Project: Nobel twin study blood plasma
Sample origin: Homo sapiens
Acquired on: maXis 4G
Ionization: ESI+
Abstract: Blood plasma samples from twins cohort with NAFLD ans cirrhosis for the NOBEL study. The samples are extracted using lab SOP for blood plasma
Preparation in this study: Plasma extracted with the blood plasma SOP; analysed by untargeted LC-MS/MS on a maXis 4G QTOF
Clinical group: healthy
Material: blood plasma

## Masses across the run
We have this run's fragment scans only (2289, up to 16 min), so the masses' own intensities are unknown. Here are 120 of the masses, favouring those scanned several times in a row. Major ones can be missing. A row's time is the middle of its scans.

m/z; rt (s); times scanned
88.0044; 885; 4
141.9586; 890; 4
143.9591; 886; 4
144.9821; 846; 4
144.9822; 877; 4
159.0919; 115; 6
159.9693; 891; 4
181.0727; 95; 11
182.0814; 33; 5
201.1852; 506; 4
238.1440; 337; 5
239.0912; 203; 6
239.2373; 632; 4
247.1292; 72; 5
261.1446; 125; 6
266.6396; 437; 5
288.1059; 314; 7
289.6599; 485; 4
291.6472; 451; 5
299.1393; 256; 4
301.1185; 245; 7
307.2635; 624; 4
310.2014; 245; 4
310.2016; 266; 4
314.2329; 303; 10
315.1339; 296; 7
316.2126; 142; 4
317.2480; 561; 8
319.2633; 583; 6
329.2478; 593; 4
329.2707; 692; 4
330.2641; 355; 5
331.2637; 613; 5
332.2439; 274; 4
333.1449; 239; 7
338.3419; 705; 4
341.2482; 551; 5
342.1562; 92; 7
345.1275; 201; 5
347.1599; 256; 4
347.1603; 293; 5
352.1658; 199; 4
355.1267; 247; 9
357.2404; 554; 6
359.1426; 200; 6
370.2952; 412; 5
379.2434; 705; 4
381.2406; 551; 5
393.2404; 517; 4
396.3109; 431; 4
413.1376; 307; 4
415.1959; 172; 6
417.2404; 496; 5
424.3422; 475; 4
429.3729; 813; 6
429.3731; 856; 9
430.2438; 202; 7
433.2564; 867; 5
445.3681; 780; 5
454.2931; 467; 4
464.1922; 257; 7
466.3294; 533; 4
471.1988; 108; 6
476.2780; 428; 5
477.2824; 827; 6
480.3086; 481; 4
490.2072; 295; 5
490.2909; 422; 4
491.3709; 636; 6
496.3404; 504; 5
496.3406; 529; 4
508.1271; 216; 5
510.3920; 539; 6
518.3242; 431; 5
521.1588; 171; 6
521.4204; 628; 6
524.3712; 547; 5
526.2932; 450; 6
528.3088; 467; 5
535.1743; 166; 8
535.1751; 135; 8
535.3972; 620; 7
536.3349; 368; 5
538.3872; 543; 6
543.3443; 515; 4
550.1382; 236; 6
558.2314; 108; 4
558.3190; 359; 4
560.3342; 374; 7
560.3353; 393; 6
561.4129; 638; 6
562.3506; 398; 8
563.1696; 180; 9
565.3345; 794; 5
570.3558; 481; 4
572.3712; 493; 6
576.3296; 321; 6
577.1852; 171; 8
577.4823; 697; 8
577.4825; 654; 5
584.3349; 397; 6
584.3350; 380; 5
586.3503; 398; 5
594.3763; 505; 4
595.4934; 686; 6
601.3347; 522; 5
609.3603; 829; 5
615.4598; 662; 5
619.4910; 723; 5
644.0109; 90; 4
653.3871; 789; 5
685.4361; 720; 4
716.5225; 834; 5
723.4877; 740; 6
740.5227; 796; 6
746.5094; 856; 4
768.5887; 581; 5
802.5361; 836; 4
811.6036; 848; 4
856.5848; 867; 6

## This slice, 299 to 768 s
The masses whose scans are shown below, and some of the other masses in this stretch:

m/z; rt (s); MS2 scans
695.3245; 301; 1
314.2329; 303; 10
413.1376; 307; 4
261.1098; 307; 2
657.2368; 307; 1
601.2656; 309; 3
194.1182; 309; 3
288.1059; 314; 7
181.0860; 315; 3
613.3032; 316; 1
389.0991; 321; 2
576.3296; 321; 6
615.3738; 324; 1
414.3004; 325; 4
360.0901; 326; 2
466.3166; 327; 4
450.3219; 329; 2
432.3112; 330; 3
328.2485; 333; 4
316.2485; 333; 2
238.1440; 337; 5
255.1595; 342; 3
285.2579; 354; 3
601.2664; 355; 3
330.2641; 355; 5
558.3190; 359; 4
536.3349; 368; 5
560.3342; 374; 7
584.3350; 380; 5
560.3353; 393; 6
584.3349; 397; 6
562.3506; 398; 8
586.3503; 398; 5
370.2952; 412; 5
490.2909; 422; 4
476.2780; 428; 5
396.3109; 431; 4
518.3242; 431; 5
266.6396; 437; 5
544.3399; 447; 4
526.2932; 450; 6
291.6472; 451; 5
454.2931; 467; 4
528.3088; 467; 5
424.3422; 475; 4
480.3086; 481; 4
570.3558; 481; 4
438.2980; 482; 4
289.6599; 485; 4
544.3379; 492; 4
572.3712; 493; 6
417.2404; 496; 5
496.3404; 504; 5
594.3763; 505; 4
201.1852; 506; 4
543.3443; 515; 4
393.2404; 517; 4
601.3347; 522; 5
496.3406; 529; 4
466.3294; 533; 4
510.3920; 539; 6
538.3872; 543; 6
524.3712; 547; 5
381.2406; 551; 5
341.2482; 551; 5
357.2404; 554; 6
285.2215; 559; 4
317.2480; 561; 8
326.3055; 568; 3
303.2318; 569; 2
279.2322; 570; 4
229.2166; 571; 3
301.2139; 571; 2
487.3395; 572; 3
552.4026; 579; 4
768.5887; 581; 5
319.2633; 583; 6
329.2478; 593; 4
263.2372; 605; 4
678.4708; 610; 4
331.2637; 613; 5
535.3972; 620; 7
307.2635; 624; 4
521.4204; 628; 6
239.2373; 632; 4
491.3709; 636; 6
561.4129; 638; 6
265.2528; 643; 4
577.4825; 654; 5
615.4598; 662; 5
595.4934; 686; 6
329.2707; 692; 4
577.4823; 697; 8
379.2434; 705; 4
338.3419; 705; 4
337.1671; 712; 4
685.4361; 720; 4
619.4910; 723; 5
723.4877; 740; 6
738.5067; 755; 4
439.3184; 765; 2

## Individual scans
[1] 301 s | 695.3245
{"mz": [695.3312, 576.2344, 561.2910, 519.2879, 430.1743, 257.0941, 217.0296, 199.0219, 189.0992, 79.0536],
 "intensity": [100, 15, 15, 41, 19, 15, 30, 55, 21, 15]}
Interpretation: Small ions: 79.0536 C6H7+. No formula scored well. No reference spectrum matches.

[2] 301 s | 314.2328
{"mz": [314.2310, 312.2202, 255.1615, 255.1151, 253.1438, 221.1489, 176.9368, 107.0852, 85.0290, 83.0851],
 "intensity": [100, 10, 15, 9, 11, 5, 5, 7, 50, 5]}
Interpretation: Ion formula C17H32NO4+; adduct and structure open. Class: Fatty Acyls.
Peaks: 314.2310 C17H32NO4+ (precursor); 107.0852 C8H11+; 85.0290 C4H5O2+; 83.0851 C6H11+

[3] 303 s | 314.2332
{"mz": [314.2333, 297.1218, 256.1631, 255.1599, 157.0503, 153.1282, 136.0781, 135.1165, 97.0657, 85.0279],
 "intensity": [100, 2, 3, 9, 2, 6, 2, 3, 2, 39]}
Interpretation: [M+H]+ of CAR 10:1, C17H31NO4 (rule-based lipid annotation). The chain is known only by its carbons and double bonds.
Peaks: 314.2333 C17H32NO4+ (precursor); 255.1599 C14H23O4+ (loss of C3H9N); 157.0503 C7H9O4+; 153.1282 C10H17O+; 135.1165 C10H15+; 97.0657 C6H9O+; 85.0279 C4H5O2+

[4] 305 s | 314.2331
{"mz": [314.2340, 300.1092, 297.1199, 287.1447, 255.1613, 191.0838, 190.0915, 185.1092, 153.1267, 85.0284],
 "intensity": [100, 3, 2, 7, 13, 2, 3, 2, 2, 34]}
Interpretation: Ion formula C17H32NO4+; adduct and structure open. Class: Fatty Acyls.
Peaks: 314.2340 C17H32NO4+ (precursor); 153.1267 C10H17O+; 85.0284 C4H5O2+

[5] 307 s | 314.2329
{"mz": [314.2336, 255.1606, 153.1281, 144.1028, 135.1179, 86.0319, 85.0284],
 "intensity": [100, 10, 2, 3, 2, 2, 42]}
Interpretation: CAR 10:1, C17H31NO4, [M+H]+; acylcarnitine by its class-specific fragments. Double-bond position and branching are not determined.
Peaks: 314.2336 C17H32NO4+ (precursor); 153.1281 C10H17O+; 144.1028 C7H14NO2+; 85.0284 C4H5O2+

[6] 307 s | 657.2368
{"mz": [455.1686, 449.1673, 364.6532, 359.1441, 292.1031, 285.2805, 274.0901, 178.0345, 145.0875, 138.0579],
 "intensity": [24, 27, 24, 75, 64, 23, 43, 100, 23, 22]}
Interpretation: Ion formula C25H41N2O18+; adduct and structure open. This scan alone may not settle the call.
Candidates for C25H42N2O19 [M+H-H2O]+, with the chance of each: Adgggg, CC(=O)NC1C(O)CC(OC2C(O)C(CO)OC(OC3C(O)C(CO)OC(O)C3NC(C)=O)C2O)(C(=O)O)OC1C(O)C(O)CO: 0.08; 6'-SLN, CC(=O)NC1C(O)OC(CO)C(OC2OC(COC3(C(=O)O)CC(O)C(NC(C)=O)C(C(O)C(O)CO)O3)C(O)C(O)C2O)C1O: 0.07; other: 0.85
Peaks: 359.1441 C15H23N2O8+; 292.1031 C11H18NO8+; 178.0345 C5H8NO6+

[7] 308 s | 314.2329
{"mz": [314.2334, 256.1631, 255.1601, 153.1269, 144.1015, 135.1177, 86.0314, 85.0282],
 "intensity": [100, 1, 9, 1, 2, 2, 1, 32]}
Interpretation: Level 3: CAR 10:1 | C17H31NO4 | [M+H]+. Double-bond position and branching are not determined.
Peaks: 314.2334 C17H32NO4+ (precursor); 255.1601 C14H23O4+ (loss of C3H9N); 153.1269 C10H17O+; 144.1015 C7H14NO2+; 135.1177 C10H15+; 85.0282 C4H5O2+

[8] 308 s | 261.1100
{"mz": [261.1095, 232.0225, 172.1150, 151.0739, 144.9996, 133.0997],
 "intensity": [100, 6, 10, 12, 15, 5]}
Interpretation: Ion formula probably C13H18NaO4+. This scan alone may not settle the call.

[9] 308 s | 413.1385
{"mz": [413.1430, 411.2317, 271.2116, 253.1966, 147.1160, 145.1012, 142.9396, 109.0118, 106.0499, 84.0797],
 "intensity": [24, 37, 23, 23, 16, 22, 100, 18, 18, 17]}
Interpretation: Small ions: 145.1012 C11H13+, 106.0499 C3H8NO3+. No formula scored well. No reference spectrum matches.

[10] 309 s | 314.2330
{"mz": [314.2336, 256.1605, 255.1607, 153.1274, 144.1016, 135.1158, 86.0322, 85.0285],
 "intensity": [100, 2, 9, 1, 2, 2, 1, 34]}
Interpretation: CAR 10:1, C17H31NO4, [M+H]+; acylcarnitine by its class-specific fragments.
Peaks: 314.2336 C17H32NO4+ (precursor); 153.1274 C10H17O+; 144.1016 C7H14NO2+; 135.1158 C10H15+; 85.0285 C4H5O2+

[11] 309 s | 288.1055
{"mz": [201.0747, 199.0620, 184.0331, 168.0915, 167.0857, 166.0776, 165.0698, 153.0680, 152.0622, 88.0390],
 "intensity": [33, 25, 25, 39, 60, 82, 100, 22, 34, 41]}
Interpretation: Ion formula probably C16H18NO2S+.
Peaks: 199.0620 C12H9NO2+•; 167.0857 C13H11+; 166.0776 C13H10+•; 165.0698 C13H9+; 152.0622 C12H8+•; 88.0390 C3H6NO2+

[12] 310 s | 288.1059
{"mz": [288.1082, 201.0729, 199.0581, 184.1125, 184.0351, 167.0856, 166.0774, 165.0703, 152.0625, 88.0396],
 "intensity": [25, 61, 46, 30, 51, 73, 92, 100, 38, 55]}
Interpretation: Ion formula probably C16H18NO2S+.
Peaks: 288.1082 C16H18NO2S+ (precursor); 201.0729 C13H13S+ (loss of C3H5NO2); 199.0581 C13H11S+ (loss of C3H7NO2); 184.1125 C13H14N+; 184.0351 C12H8S+•; 167.0856 C13H11+; 166.0774 C13H10+•; 165.0703 C13H9+; 152.0625 C12H8+•; 88.0396 C3H6NO2+

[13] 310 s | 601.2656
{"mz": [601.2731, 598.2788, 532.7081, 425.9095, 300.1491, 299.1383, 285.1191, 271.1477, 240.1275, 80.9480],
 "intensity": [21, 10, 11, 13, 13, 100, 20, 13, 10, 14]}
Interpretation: Ion formula probably C33H37N4O7+.
Peaks: 300.1491 C20H18N3+; 299.1383 C17H19N2O3+; 285.1191 C11H17N4O5+; 271.1477 C21H19+

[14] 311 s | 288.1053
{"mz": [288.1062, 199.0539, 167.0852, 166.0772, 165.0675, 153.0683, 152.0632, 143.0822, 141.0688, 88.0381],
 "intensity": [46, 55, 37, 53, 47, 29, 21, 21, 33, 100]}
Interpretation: No formula scored well. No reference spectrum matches.

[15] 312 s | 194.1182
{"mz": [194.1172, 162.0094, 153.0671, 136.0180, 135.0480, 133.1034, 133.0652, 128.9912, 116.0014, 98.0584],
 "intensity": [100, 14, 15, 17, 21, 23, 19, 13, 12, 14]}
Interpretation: Ion formula probably C11H16NO2+. This scan alone may not settle the call. Much of the strong signal is not assigned to this ion.

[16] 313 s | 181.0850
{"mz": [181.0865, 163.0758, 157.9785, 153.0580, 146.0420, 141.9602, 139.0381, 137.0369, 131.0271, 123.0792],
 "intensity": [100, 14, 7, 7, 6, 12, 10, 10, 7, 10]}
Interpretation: Ion formula C10H13O3+; adduct and structure open. This scan alone may not settle the call.

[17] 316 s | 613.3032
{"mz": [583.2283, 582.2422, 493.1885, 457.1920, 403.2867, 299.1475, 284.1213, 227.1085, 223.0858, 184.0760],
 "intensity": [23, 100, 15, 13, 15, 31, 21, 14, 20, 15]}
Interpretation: Ion formula probably C35H41N4O6+. This scan alone may not settle the call.

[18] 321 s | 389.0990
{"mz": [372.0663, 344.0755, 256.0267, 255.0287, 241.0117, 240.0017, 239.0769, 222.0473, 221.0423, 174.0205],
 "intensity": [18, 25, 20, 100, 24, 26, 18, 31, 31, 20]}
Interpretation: No formula scored well. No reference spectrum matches.

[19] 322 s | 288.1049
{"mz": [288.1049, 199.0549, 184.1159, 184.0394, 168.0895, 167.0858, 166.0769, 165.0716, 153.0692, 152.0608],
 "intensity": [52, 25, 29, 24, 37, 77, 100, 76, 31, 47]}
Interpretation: Ion formula probably C16H18NO2S+.

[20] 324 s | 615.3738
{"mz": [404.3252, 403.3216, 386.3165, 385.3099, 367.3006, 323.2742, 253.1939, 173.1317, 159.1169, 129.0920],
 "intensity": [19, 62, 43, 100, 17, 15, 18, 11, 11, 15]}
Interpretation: C32H55O11+; most likely C32H54O11 as [M+H]+. No structure assigned.
Peaks: 403.3216 C26H43O3+; 386.3165 C26H42O2+•; 385.3099 C26H41O2+; 323.2742 C24H35+; 173.1317 C13H17+; 159.1169 C12H15+; 129.0920 C7H13O2+

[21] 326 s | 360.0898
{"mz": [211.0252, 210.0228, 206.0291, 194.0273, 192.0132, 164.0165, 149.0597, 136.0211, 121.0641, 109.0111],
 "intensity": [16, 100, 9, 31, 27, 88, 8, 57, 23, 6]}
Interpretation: Tentatively COc1ccc(C2Sc3ccccc3N(CC(=O)O)C(=O)C2O)cc1 (C18H17NO5S, [M+H]+). Class: Benzothiazepines.
Candidates for C18H17NO5S [M+H]+, with the chance of each: COc1ccc(C2Sc3ccccc3N(CC(=O)O)C(=O)C2O)cc1: 0.66; other: 0.34
Peaks: 210.0228 C9H8NO3S+; 194.0273 C9H8NO2S+; 164.0165 C8H6NOS+; 149.0597 C9H9O2+; 136.0211 C7H6NS+; 121.0641 C8H9O+; 109.0111 C6H5S+

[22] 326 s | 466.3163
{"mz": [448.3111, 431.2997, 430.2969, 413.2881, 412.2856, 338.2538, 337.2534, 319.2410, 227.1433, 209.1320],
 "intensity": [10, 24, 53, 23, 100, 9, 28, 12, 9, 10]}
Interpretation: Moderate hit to glycocholic acid, CC(CCC(=O)NCC(=O)O)C1CCC2C3C(O)CC4CC(O)CCC4(C)C3CC(O)C12C; C26H43NO6 as [M+H]+. The formula is firmer than the structure. Compound class: Steroids and steroid derivatives.
Peaks: 430.2969 C26H40NO4+ (loss of 2 H2O); 412.2856 C26H38NO3+ (loss of 3 H2O); 338.2538 C16H36NO6+; 337.2534 C24H33O+; 319.2410 C24H31+; 227.1433 C16H19O+; 209.1320 C16H17+

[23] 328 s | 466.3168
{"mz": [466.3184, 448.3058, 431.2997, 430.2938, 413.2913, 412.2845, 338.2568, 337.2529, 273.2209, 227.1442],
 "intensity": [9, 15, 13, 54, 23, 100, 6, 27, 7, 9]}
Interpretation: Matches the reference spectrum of glycocholic acid. Formula C26H43NO6, ion [M+H]+, structure CC(CCC(=O)NCC(=O)O)C1CCC2C3C(O)CC4CC(O)CCC4(C)C3CC(O)C12C. Regioisomers cannot be ruled out by MS2. Belongs to Steroids and steroid derivatives.
Peaks: 466.3184 C26H44NO6+ (precursor); 448.3058 C26H42NO5+ (loss of H2O); 430.2938 C26H40NO4+ (loss of 2 H2O); 413.2913 C23H41O6+ (loss of C3H3N); 412.2845 C26H38NO3+ (loss of 3 H2O); 337.2529 C24H33O+

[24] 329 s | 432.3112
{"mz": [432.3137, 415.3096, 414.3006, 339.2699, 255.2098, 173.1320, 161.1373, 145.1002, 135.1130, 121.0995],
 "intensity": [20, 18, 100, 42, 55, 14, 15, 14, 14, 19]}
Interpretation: Ion formula C26H42NO4+; adduct and structure open.
Peaks: 432.3137 C26H42NO4+ (precursor); 415.3096 C26H41NO3+•; 414.3006 C26H40NO3+ (loss of H2O); 255.2098 C19H27+; 173.1320 C13H17+; 145.1002 C11H13+

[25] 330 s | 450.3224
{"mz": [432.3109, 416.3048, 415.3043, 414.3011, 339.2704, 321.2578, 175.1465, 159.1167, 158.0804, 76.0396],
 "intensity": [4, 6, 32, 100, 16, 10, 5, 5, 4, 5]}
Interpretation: [M+H]+ of C26H43NO5: Glycoursodeoxycholic acid, CC(CCC(=O)NCC(=O)O)C1CCC2C3C(O)CC4CC(O)CCC4(C)C3CCC12C, or an isomer much like it. Class: Steroids and steroid derivatives.
Peaks: 432.3109 C26H42NO4+ (loss of H2O); 414.3011 C26H40NO3+ (loss of 2 H2O); 321.2578 C24H33+; 159.1167 C12H15+; 158.0804 C7H12NO3+; 76.0396 C2H6NO2+

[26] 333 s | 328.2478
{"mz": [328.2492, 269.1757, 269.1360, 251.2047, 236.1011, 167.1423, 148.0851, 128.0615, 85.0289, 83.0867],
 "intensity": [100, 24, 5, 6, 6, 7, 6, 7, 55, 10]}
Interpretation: Ion formula C18H34NO4+; adduct and structure open.
Peaks: 328.2492 C18H34NO4+ (precursor); 269.1757 C15H25O4+ (loss of C3H9N); 167.1423 C11H19O+; 128.0615 C10H8+•; 85.0289 C4H5O2+

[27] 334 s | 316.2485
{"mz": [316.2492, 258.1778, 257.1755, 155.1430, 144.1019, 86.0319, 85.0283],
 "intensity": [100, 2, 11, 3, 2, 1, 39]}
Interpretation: Level 3: CAR 10:0 | C17H33NO4 | [M+H]+.
Peaks: 316.2492 C17H34NO4+ (precursor); 257.1755 C14H25O4+ (loss of C3H9N); 155.1430 C10H19O+; 144.1019 C7H14NO2+; 85.0283 C4H5O2+

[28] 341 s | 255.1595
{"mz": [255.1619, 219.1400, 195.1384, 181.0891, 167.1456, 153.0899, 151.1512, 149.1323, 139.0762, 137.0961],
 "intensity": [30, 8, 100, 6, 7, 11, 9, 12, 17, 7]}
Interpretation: Ion formula C14H23O4+; adduct and structure open.
Peaks: 255.1619 C14H23O4+ (precursor); 195.1384 C12H19O2+ (loss of C2H4O2); 149.1323 C11H17+; 139.0762 C8H11O2+; 137.0961 C9H13O+

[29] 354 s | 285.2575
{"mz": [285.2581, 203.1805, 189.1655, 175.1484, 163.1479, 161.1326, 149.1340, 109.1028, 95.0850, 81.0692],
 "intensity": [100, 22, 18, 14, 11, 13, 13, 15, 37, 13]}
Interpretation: Ion formula C21H33+; adduct and structure open. Class: Steroids and steroid derivatives.
Candidates, with the chance of each: pregnanediol, CC(O)C1CCC2C3CCC4CC(O)CCC4(C)C3CCC12C as [M+H-2H2O]+: 0.45; 5alpha-pregnene-3beta-ol, C=CC1CCC2C3CCC4CC(O)CCC4(C)C3CCC12C as [M+H-H2O]+: 0.04; other: 0.51
Peaks: 285.2581 C21H33+ (precursor); 175.1484 C13H19+; 163.1479 C12H19+; 161.1326 C12H17+; 95.0850 C7H11+; 81.0692 C6H9+

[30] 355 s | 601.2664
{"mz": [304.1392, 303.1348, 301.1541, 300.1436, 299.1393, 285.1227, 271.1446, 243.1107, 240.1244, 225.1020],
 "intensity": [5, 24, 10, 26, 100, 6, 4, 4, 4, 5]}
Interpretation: Ion formula C33H37N4O7+; adduct and structure open. Class: Tetrapyrroles and derivatives.
Peaks: 303.1348 C16H19N2O4+; 301.1541 C17H21N2O3+; 299.1393 C17H19N2O3+; 285.1227 C16H17N2O3+; 271.1446 C16H19N2O2+; 225.1020 C14H13N2O+

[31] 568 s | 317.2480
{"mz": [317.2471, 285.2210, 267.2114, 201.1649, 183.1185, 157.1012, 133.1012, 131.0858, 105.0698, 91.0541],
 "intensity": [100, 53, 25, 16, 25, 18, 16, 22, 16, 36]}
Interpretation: Ion formula C21H33O2+; adduct and structure open.

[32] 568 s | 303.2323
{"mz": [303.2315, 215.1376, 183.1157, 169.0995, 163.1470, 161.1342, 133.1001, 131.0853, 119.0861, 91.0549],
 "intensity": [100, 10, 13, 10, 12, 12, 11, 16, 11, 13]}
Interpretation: Ion formula C20H31O2+; adduct and structure open.

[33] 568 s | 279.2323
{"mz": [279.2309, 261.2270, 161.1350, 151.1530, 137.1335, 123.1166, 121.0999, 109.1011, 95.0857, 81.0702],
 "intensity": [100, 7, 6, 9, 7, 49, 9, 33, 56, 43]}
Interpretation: Likely the lipid FA 18:3 (C18H30O2, [M+H]+).
Peaks: 279.2309 C18H31O2+ (precursor); 137.1335 C10H17+; 123.1166 C9H15+; 109.1011 C8H13+; 95.0857 C7H11+; 81.0702 C6H9+

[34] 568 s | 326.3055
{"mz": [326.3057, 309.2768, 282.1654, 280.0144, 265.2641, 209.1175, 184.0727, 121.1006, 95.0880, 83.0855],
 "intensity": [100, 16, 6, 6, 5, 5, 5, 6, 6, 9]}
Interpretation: Small ions: 121.1006 C9H13+, 83.0855 C6H11+. No formula scored well. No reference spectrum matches.

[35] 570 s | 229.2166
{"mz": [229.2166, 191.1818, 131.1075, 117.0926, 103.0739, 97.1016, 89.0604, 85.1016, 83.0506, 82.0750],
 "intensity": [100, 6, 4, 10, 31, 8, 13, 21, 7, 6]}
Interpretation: Ion formula C14H29O2+; adduct and structure open. This scan alone may not settle the call.

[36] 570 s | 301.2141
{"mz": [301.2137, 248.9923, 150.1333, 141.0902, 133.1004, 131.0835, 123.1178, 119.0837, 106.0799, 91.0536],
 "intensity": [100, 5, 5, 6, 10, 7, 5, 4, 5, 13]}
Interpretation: Appears at about the same time as scan 33, and the two masses fit one molecule, C18H30O2, as [M+H]+ there and [M+Na]+ here. So this ion is probably C18H30NaO2+.

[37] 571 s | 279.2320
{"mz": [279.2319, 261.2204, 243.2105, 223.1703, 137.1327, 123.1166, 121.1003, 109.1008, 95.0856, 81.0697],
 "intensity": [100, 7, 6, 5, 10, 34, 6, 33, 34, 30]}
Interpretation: Likely the lipid FA 18:3 (C18H30O2, [M+H]+).
Peaks: 279.2319 C18H31O2+ (precursor); 261.2204 C18H29O+ (loss of H2O); 243.2105 C18H27+ (loss of 2 H2O); 137.1327 C10H17+; 123.1166 C9H15+; 121.1003 C9H13+; 109.1008 C8H13+; 95.0856 C7H11+; 81.0697 C6H9+

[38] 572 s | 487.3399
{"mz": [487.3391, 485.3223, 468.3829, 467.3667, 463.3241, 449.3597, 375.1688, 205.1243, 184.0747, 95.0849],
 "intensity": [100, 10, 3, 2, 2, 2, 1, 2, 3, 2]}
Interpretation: Ion formula probably C30H47O5+. This scan alone may not settle the call.

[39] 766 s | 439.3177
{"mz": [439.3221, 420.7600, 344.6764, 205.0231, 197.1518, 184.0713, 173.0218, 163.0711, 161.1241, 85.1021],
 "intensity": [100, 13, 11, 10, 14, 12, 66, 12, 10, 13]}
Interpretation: No formula scored well. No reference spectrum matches.

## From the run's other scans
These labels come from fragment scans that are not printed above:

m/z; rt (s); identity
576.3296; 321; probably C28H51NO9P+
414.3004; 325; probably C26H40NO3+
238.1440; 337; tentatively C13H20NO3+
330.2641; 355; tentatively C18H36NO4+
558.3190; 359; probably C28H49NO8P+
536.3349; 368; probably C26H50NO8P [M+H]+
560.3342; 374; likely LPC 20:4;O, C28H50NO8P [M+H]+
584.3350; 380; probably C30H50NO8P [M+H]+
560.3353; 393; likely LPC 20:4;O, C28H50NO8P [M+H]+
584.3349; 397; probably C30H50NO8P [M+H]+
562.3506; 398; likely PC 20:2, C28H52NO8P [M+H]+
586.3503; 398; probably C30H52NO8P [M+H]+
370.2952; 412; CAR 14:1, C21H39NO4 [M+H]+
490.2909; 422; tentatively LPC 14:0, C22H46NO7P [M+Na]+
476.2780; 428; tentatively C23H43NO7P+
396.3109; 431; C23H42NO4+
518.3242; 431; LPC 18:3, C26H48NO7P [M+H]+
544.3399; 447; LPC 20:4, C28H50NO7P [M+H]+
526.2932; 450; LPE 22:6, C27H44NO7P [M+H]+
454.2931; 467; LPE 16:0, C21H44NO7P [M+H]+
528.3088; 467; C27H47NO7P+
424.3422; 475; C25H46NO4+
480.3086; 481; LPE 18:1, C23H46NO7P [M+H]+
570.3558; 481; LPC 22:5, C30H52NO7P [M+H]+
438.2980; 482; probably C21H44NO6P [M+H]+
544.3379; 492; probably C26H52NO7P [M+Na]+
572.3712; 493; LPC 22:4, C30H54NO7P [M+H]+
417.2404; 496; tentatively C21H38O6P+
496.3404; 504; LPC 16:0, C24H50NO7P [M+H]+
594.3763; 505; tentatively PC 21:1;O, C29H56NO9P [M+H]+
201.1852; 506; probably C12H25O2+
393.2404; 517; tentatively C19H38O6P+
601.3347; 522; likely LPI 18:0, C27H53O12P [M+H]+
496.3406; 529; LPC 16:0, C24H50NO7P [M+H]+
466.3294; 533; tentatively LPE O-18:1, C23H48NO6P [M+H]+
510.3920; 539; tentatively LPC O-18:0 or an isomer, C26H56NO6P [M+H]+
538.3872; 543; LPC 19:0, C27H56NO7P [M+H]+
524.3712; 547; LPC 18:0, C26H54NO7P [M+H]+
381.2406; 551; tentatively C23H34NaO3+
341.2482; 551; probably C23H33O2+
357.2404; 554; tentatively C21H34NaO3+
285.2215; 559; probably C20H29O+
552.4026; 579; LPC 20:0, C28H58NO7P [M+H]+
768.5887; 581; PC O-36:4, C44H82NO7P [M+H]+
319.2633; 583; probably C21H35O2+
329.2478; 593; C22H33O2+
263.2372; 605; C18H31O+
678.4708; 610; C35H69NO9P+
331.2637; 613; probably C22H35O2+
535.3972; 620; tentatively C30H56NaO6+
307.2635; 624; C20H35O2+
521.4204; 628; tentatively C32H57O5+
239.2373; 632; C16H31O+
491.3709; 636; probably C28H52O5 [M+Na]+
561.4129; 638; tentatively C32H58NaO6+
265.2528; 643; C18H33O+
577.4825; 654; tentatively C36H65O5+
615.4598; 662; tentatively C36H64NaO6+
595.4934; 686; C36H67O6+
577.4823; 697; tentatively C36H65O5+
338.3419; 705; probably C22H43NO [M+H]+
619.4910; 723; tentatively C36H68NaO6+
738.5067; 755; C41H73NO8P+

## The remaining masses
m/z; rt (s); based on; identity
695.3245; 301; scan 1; unlabelled
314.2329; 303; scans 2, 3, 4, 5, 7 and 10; CAR 10:1, C17H31NO4 [M+H]+
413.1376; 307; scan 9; unlabelled
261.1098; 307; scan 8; tentatively C13H18NaO4+
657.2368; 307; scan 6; probably C25H41N2O18+
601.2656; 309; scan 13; tentatively C33H37N4O7+
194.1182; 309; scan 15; tentatively C11H16NO2+ (the spectrum may be mixed)
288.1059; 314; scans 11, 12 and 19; tentatively C16H18NO2S+
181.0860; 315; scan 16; probably C10H13O3+
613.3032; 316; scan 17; tentatively C35H41N4O6+
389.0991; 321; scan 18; unlabelled
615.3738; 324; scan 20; probably C32H54O11 [M+H]+
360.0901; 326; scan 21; tentatively COc1ccc(C2Sc3ccccc3N(CC(=O)O)C(=O)C2O)cc1, C18H17NO5S [M+H]+
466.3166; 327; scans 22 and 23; putatively glycocholic acid, C26H43NO6 [M+H]+
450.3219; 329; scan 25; Glycoursodeoxycholic acid or an isomer, C26H43NO5 [M+H]+
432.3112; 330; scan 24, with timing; probably [M+H-H2O]+ of the molecule that gives 450.3219 (Glycoursodeoxycholic acid or an isomer)
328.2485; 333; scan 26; C18H34NO4+
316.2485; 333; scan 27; CAR 10:0, C17H33NO4 [M+H]+
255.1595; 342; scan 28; C14H23O4+
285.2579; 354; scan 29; C21H33+
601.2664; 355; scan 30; C33H37N4O7+
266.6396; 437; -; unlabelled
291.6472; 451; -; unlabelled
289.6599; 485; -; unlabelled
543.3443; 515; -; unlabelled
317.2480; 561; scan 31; probably C21H33O2+
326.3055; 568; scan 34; unlabelled
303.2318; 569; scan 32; probably C20H31O2+
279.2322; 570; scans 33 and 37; likely FA 18:3, C18H30O2 [M+H]+
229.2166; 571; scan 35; probably C14H29O2+
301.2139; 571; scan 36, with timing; probably [M+Na]+ of the molecule that gives 279.2322 (likely FA 18:3)
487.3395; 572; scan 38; tentatively C30H47O5+
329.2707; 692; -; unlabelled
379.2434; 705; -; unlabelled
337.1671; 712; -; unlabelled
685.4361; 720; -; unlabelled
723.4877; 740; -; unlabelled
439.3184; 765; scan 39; unlabelled

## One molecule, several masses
- At 329 s, 2 masses probably come from one molecule, Glycoursodeoxycholic acid or an isomer (C26H43NO5): 450.3219 [M+H]+ and 432.3112 [M+H-H2O]+.
- At 570 s, 2 masses probably come from one molecule, likely FA 18:3 (C18H30O2): 279.2322 [M+H]+ and 301.2139 [M+Na]+.